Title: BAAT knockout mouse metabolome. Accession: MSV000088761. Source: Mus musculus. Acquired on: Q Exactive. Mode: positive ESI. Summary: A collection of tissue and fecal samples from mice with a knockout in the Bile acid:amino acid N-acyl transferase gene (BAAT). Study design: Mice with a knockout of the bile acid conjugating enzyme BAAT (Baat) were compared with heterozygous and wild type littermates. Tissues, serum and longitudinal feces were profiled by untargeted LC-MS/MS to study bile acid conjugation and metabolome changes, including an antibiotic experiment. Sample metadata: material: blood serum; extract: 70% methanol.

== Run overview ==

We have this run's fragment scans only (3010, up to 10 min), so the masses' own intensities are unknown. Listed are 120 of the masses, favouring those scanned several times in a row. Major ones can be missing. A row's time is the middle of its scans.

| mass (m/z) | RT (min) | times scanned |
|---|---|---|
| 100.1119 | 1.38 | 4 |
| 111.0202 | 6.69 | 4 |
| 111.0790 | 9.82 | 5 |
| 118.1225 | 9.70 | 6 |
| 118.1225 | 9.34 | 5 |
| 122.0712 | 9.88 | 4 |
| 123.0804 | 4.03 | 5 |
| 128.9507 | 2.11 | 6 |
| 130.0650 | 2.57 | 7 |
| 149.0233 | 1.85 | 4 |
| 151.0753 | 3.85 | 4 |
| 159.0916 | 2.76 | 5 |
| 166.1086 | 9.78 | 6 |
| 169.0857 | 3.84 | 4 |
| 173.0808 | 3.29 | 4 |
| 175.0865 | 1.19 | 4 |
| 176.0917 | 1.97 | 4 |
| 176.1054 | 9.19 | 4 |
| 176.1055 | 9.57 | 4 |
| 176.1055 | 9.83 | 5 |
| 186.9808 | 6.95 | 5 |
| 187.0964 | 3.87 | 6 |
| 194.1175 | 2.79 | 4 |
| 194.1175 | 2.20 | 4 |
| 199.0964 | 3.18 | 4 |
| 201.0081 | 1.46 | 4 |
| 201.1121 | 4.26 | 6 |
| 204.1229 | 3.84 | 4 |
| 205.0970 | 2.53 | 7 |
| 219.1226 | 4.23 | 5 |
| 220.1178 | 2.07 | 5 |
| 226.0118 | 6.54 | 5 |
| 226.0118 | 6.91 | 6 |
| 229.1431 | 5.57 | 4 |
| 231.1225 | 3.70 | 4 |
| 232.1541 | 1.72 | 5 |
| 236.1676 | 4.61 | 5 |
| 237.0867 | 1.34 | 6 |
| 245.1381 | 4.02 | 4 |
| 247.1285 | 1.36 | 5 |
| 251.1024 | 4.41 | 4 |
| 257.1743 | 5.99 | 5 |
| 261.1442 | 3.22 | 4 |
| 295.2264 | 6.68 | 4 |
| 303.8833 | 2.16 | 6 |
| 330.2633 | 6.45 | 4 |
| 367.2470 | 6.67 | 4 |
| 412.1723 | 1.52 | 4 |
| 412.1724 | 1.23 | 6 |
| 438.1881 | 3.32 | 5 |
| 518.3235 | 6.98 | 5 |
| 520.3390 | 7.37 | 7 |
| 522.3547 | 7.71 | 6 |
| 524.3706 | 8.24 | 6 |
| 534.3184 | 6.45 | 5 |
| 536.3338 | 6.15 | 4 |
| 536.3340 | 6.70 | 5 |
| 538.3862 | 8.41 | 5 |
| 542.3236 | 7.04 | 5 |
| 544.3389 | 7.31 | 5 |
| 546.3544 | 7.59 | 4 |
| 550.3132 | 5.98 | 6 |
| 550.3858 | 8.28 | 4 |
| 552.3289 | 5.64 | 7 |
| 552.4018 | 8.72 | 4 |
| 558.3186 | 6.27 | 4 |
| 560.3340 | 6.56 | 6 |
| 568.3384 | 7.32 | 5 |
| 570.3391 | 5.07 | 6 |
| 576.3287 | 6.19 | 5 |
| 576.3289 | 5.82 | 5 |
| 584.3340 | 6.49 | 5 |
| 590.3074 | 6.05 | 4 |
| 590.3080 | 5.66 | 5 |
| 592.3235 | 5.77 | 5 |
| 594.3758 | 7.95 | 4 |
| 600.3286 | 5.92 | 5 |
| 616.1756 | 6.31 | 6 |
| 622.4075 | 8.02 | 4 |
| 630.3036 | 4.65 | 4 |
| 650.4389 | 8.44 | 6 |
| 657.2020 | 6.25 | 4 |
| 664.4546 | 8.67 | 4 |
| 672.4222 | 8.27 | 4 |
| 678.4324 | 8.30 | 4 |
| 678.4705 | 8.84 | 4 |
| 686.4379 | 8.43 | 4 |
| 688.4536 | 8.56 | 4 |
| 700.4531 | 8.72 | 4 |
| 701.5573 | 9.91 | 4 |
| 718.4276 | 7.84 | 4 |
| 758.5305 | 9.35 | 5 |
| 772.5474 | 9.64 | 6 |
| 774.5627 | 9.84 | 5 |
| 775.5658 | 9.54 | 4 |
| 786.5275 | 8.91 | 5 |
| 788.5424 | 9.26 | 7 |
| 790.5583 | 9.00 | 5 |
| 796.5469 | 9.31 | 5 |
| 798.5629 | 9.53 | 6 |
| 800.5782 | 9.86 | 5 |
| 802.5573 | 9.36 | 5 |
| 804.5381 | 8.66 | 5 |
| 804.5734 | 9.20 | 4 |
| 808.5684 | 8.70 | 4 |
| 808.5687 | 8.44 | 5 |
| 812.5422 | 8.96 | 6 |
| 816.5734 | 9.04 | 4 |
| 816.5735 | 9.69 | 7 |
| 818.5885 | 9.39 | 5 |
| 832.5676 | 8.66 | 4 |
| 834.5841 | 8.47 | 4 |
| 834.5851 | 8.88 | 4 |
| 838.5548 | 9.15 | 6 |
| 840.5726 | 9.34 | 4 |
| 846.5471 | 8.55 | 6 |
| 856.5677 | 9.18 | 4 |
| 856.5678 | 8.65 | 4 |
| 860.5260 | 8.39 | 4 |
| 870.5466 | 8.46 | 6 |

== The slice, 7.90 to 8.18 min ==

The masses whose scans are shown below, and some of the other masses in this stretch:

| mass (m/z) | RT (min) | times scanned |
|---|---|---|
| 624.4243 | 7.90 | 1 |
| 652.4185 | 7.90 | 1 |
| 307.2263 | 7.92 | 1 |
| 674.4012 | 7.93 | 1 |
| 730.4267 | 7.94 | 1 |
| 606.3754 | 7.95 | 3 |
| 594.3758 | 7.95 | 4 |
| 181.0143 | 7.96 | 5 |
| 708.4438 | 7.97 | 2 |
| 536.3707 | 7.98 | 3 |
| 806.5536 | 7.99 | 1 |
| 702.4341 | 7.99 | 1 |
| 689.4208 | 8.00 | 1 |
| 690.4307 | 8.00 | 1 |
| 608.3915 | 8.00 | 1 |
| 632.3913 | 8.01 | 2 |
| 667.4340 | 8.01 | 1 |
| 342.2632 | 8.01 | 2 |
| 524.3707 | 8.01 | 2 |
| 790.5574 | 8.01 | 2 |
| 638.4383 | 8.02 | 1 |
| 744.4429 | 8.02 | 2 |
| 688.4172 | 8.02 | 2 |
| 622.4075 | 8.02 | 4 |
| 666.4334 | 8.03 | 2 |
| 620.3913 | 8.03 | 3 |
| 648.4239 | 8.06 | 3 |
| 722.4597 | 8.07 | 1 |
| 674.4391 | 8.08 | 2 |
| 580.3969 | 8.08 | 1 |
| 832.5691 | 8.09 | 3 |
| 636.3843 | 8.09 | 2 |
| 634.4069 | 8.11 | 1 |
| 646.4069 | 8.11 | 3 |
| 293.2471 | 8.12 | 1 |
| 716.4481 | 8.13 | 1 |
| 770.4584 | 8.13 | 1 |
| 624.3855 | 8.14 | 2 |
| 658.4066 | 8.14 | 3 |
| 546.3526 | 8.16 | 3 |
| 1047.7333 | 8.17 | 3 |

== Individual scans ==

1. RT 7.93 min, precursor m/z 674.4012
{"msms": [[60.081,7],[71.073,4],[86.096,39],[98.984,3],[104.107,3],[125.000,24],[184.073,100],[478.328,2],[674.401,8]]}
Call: Ion formula C32H62NNaO10P+; adduct and structure open. Estimated probability 0.96. Class: Glycerophospholipids. This ion alone may not settle the call.

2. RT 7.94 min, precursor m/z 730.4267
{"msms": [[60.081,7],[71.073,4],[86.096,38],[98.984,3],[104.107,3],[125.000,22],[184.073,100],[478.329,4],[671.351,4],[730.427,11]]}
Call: Assigned product ions: 671.351 C32H57NaO11P+, 86.096 C5H12N+, 60.081 C3H10N+. Tentative composition C35H66NNaO11P+. Estimated probability 0.89.

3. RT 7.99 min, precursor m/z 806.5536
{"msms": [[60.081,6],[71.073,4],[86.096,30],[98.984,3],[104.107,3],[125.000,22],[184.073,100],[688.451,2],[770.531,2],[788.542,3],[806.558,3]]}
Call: Peaks explained: 125.000 C2H6O4P+, 86.096 C5H12N+, 60.081 C3H10N+. C42H81NO11P+; most likely C42H80NO11P as [M+H]+. No structure assigned. Estimated probability 0.79.

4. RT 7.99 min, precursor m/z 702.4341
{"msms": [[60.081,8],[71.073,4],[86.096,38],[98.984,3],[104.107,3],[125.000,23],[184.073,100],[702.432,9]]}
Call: Fragment formulas: 125.000 C2H6O4P+, 86.096 C5H12N+, 60.081 C3H10N+. Likely the lipid PC 28:4;O2 (C36H64NO10P, [M+H]+). Estimated probability 0.81.

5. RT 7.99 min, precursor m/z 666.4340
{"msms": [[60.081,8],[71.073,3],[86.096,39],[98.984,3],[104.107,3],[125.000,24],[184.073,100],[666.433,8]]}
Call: Fragments: 125.000 C2H6O4P+, 86.096 C5H12N+, 60.081 C3H10N+. Tentatively the lipid PC 25:1;O2 (C33H64NO10P, [M+H]+). Estimated probability 0.70.

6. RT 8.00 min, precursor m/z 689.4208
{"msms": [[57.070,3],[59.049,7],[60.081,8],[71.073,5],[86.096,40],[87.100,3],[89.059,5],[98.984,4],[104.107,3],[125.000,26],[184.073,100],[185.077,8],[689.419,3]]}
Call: Tentatively the lipid PS 29:3 (C35H62NO10P, [M+H]+). What was isolated is the M+1 isotope of that ion. Estimated probability 0.60.

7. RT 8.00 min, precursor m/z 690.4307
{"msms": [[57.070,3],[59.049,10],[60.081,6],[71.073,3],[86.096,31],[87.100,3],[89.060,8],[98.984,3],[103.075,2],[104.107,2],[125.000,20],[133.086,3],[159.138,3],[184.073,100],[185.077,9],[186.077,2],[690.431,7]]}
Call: Candidate ion formulas, none certain: C35H61N3NaO9+ 0.14. By mass alone: 89.060 C4H9O2+, 86.096 C5H12N+, 60.081 C3H10N+, 59.049 C3H7O+.

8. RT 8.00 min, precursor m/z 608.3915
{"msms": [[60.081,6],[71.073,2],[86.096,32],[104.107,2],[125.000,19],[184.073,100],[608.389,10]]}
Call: Assigned product ions: 125.000 C2H6O4P+, 86.096 C5H12N+, 60.081 C3H10N+. Tentatively the lipid PC 22:1;O (C30H58NO9P, [M+H]+). Estimated probability 0.80.

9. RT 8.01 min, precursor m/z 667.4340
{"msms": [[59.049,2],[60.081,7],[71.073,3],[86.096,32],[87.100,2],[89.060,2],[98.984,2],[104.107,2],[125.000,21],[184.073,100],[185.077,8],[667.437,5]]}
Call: Tentatively the lipid PC 25:1;O2 (C33H64NO10P, [M+H]+). What was isolated is the M+1 isotope of that ion. Estimated probability 0.65.

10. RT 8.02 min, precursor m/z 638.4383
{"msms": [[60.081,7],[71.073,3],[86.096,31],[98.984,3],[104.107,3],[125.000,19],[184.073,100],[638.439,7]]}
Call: Fragment formulas: 125.000 C2H6O4P+, 86.096 C5H12N+, 60.081 C3H10N+. Ion formula C32H65NO9P+; adduct and structure open. Estimated probability 0.98.

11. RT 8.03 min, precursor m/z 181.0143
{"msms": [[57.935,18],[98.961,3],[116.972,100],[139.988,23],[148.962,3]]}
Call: Reads as inorganic or metal-containing ion. Estimated probability 0.80.

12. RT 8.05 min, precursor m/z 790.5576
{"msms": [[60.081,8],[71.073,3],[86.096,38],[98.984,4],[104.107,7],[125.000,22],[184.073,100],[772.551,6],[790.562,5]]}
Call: Fragment formulas: 125.000 C2H6O4P+, 104.107 C5H14NO+, 86.096 C5H12N+, 60.081 C3H10N+. Tentatively the lipid PC 34:2;O2 (C42H80NO10P, [M+H]+). Estimated probability 0.64.

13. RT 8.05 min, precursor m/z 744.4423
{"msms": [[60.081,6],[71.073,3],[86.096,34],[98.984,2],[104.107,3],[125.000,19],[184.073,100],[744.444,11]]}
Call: Ion formula C36H68NNaO11P+; adduct and structure open. This ion alone may not settle the call. Estimated probability 0.95.

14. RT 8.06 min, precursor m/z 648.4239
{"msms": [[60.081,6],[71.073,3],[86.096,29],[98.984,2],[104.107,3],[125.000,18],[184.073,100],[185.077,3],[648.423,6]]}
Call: Comes out with scan 5, and together they fit one molecule, C33H64NO10P, as [M+H]+ there and [M+H-H2O]+ here. The ion is then C33H63NO9P+.

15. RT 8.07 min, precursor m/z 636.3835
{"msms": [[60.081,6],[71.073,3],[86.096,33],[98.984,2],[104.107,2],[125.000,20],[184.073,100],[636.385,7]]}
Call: Fragment formulas: 125.000 C2H6O4P+, 86.096 C5H12N+, 60.081 C3H10N+. Tentative composition C31H59NO10P+.

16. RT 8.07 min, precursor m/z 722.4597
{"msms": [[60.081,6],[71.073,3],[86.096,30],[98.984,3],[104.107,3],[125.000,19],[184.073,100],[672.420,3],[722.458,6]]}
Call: Likely the lipid PC 28:2;O3 (C36H68NO11P, [M+H]+). Estimated probability 0.70.

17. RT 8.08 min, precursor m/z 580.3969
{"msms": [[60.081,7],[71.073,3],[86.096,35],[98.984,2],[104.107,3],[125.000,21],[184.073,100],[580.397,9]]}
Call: Ion formula C29H59NO8P+; adduct and structure open. Estimated probability 1.00.

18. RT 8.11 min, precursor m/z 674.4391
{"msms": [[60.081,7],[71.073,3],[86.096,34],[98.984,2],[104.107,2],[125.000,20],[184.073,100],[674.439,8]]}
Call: Assigned product ions: 125.000 C2H6O4P+, 86.096 C5H12N+. Tentative composition C35H65NO9P+. Estimated probability 0.90. Class: Glycerophospholipids.

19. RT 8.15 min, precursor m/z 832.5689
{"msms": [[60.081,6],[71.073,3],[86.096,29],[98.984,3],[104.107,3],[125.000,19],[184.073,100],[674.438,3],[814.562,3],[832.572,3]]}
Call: Peaks explained: 125.000 C2H6O4P+, 86.096 C5H12N+, 60.081 C3H10N+. Tentative composition C44H83NO11P+. Estimated probability 0.72. Class: Glycerophospholipids.

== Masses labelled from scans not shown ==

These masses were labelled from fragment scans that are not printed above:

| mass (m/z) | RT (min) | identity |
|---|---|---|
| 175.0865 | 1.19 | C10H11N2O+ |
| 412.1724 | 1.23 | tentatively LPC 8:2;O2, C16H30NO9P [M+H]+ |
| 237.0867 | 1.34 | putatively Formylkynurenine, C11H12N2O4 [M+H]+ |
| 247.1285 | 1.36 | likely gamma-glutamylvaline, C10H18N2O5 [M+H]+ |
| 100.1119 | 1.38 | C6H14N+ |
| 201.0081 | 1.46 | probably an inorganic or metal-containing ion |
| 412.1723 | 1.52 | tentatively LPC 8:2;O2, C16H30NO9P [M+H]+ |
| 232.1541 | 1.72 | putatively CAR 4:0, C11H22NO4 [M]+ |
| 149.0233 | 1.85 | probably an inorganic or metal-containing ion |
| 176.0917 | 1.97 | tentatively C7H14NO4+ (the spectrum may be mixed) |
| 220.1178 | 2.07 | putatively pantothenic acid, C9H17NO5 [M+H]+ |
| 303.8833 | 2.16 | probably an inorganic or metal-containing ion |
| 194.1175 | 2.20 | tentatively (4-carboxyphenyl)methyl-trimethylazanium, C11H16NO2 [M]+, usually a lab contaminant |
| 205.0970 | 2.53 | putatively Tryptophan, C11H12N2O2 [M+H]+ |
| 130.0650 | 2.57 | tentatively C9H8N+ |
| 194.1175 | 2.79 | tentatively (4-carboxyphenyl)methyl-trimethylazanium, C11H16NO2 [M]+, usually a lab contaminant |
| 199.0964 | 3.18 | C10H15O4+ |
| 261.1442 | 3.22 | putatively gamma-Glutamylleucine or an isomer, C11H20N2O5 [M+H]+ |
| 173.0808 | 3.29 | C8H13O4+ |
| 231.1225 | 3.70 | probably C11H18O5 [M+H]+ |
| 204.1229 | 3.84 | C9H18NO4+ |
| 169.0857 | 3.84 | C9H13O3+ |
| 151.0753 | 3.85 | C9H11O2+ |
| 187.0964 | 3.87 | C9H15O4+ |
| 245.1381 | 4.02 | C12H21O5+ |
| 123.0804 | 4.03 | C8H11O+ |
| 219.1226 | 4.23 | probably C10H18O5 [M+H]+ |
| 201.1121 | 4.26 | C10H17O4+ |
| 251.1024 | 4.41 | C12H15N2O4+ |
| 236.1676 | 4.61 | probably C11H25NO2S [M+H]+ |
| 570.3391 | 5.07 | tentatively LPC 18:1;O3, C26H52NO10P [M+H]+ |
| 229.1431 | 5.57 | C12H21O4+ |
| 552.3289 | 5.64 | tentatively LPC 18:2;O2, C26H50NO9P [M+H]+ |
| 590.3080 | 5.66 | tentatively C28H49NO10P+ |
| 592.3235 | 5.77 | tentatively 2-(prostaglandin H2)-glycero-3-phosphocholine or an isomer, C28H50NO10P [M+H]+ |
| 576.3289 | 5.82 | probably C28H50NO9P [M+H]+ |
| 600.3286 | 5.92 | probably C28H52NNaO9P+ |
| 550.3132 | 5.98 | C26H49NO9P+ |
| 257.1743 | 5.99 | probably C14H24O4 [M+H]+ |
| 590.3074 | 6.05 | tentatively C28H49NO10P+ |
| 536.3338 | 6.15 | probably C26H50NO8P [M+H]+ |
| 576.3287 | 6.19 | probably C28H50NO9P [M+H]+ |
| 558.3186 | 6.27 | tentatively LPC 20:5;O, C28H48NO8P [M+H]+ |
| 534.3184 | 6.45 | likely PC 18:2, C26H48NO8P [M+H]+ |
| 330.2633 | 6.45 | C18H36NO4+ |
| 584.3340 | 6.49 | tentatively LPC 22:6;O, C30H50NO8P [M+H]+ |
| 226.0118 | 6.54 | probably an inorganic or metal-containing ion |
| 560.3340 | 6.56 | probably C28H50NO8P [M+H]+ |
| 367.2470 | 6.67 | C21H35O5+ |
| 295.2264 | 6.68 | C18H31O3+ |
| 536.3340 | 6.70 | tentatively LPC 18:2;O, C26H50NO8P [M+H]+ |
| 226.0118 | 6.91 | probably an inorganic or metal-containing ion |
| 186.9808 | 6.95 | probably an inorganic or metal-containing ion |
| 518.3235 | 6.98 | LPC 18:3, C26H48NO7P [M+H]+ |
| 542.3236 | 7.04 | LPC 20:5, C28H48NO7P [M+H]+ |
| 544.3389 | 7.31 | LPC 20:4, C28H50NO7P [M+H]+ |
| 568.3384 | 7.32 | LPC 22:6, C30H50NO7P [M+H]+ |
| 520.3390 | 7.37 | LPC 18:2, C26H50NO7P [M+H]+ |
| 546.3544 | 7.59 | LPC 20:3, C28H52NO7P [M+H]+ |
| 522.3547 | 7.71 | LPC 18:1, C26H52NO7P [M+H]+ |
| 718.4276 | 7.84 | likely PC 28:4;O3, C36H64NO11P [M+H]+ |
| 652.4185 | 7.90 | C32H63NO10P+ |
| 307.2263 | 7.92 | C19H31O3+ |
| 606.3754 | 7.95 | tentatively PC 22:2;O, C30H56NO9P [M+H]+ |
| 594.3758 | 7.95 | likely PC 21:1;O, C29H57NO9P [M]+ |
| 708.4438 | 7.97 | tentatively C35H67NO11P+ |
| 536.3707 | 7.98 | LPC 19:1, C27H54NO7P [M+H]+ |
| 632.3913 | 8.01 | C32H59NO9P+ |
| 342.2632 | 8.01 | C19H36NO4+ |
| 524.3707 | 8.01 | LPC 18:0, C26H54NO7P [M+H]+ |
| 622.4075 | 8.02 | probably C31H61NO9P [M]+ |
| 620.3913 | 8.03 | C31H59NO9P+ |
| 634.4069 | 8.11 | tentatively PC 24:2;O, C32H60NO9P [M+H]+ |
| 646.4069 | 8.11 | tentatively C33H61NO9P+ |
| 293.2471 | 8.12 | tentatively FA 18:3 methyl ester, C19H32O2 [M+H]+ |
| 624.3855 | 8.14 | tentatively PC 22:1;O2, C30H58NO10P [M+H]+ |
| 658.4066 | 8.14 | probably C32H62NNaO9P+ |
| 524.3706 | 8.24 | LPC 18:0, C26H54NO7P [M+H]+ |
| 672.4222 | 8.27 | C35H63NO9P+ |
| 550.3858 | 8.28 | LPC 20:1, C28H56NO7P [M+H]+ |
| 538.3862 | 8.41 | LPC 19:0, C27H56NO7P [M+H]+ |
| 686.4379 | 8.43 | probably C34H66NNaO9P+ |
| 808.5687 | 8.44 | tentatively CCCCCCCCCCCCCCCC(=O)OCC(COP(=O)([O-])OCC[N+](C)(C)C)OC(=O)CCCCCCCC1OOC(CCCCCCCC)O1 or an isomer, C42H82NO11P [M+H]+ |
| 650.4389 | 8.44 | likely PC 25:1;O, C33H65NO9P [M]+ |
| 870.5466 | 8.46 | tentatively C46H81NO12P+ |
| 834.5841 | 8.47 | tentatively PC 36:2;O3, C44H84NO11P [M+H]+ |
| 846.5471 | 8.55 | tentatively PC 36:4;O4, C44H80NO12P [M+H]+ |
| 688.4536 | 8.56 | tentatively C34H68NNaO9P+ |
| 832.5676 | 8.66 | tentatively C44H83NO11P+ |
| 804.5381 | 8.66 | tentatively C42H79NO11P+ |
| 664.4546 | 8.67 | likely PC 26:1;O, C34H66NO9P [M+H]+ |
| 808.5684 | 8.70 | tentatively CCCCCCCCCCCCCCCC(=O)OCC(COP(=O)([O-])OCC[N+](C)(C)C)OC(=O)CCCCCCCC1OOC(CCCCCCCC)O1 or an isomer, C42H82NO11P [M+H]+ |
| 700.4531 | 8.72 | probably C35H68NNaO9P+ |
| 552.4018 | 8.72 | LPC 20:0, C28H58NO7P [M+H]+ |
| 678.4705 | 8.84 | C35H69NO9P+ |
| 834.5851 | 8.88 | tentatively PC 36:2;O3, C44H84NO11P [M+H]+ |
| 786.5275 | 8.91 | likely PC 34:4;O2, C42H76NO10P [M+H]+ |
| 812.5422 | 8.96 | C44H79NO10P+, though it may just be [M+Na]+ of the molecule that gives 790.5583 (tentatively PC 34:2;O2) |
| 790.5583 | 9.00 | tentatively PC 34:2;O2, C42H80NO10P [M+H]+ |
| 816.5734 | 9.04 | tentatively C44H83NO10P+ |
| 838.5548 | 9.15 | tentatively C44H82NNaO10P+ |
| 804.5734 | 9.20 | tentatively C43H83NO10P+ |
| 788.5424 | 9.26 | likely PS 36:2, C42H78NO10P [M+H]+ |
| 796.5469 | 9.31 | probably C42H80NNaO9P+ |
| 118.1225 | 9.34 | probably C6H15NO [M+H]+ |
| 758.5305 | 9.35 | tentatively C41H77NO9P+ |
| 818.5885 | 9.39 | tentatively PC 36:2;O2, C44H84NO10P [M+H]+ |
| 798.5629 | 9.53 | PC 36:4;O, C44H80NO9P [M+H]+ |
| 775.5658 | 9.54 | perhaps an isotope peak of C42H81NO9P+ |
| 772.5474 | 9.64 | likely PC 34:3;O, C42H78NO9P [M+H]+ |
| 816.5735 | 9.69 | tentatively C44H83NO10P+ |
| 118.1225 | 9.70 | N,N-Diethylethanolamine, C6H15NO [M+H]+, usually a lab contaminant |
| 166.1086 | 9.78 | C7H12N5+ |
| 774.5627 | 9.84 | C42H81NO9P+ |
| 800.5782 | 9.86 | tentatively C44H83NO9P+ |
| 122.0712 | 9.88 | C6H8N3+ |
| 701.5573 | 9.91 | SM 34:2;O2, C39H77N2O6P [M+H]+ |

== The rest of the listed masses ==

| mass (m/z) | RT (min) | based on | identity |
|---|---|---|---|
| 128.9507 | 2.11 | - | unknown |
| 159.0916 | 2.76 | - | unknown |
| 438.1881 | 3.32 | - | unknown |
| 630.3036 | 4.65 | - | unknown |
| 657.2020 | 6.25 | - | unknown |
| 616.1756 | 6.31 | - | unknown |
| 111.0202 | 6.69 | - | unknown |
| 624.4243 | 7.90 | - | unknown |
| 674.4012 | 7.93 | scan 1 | probably C32H62NNaO10P+ |
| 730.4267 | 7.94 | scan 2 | tentatively C35H66NNaO11P+ |
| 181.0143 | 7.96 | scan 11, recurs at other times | probably an inorganic or metal-containing ion (perhaps background, or a peak's tail) |
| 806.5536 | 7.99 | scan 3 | probably C42H80NO11P [M+H]+ |
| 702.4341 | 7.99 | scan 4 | likely PC 28:4;O2, C36H64NO10P [M+H]+ |
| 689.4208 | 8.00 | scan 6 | perhaps an isotope peak of C35H63NO10P+ |
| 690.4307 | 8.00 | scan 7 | unknown |
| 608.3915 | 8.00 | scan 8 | tentatively PC 22:1;O, C30H58NO9P [M+H]+ |
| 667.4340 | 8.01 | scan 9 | perhaps an isotope peak of C33H65NO10P+ |
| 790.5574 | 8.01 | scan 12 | tentatively PC 34:2;O2, C42H80NO10P [M+H]+ |
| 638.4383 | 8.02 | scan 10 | C32H65NO9P+ |
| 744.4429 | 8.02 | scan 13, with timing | probably [M+Na]+ of the molecule that gives 722.4597 (likely PC 28:2;O3) |
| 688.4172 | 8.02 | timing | probably [M+Na]+ of the molecule that gives 666.4334 (tentatively PC 25:1;O2) |
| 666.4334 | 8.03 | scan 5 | tentatively PC 25:1;O2, C33H64NO10P [M+H]+ |
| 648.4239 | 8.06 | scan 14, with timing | probably [M+H-H2O]+ of the molecule that gives 666.4334 (tentatively PC 25:1;O2) |
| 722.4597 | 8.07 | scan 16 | likely PC 28:2;O3, C36H68NO11P [M+H]+ |
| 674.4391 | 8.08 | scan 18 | tentatively C35H65NO9P+ |
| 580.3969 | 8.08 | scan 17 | C29H59NO8P+ |
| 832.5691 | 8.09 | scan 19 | tentatively C44H83NO11P+ |
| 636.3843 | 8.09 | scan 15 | tentatively C31H59NO10P+ |
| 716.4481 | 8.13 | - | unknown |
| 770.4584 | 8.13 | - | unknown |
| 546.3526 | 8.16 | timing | probably [M+Na]+ of the molecule that gives 524.3706 (LPC 18:0) |
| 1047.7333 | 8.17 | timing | probably [2M+H]+ of the molecule that gives 524.3706 (LPC 18:0) |
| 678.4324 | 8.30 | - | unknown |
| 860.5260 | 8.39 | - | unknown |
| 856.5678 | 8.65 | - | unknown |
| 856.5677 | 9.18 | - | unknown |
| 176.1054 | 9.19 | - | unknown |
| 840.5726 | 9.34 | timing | probably [M+Na]+ of the molecule that gives 818.5885 (tentatively PC 36:2;O2) |
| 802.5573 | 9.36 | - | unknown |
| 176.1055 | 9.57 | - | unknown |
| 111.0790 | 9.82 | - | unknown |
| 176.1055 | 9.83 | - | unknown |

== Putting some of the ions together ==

- At 8.03 min, 3 masses probably come from one molecule, tentatively PC 25:1;O2 (C33H64NO10P): 666.4334 [M+H]+, 688.4172 [M+Na]+ and 648.4239 [M+H-H2O]+.
- At 8.07 min, 2 masses probably come from one molecule, likely PC 28:2;O3 (C36H68NO11P): 722.4597 [M+H]+ and 744.4429 [M+Na]+.
- At 8.24 min, 3 masses probably come from one molecule, LPC 18:0 (C26H54NO7P): 524.3706 [M+H]+, 546.3526 [M+Na]+ and 1047.7333 [2M+H]+.
- At 9.39 min, 2 masses probably come from one molecule, tentatively PC 36:2;O2 (C44H84NO10P): 818.5885 [M+H]+ and 840.5726 [M+Na]+.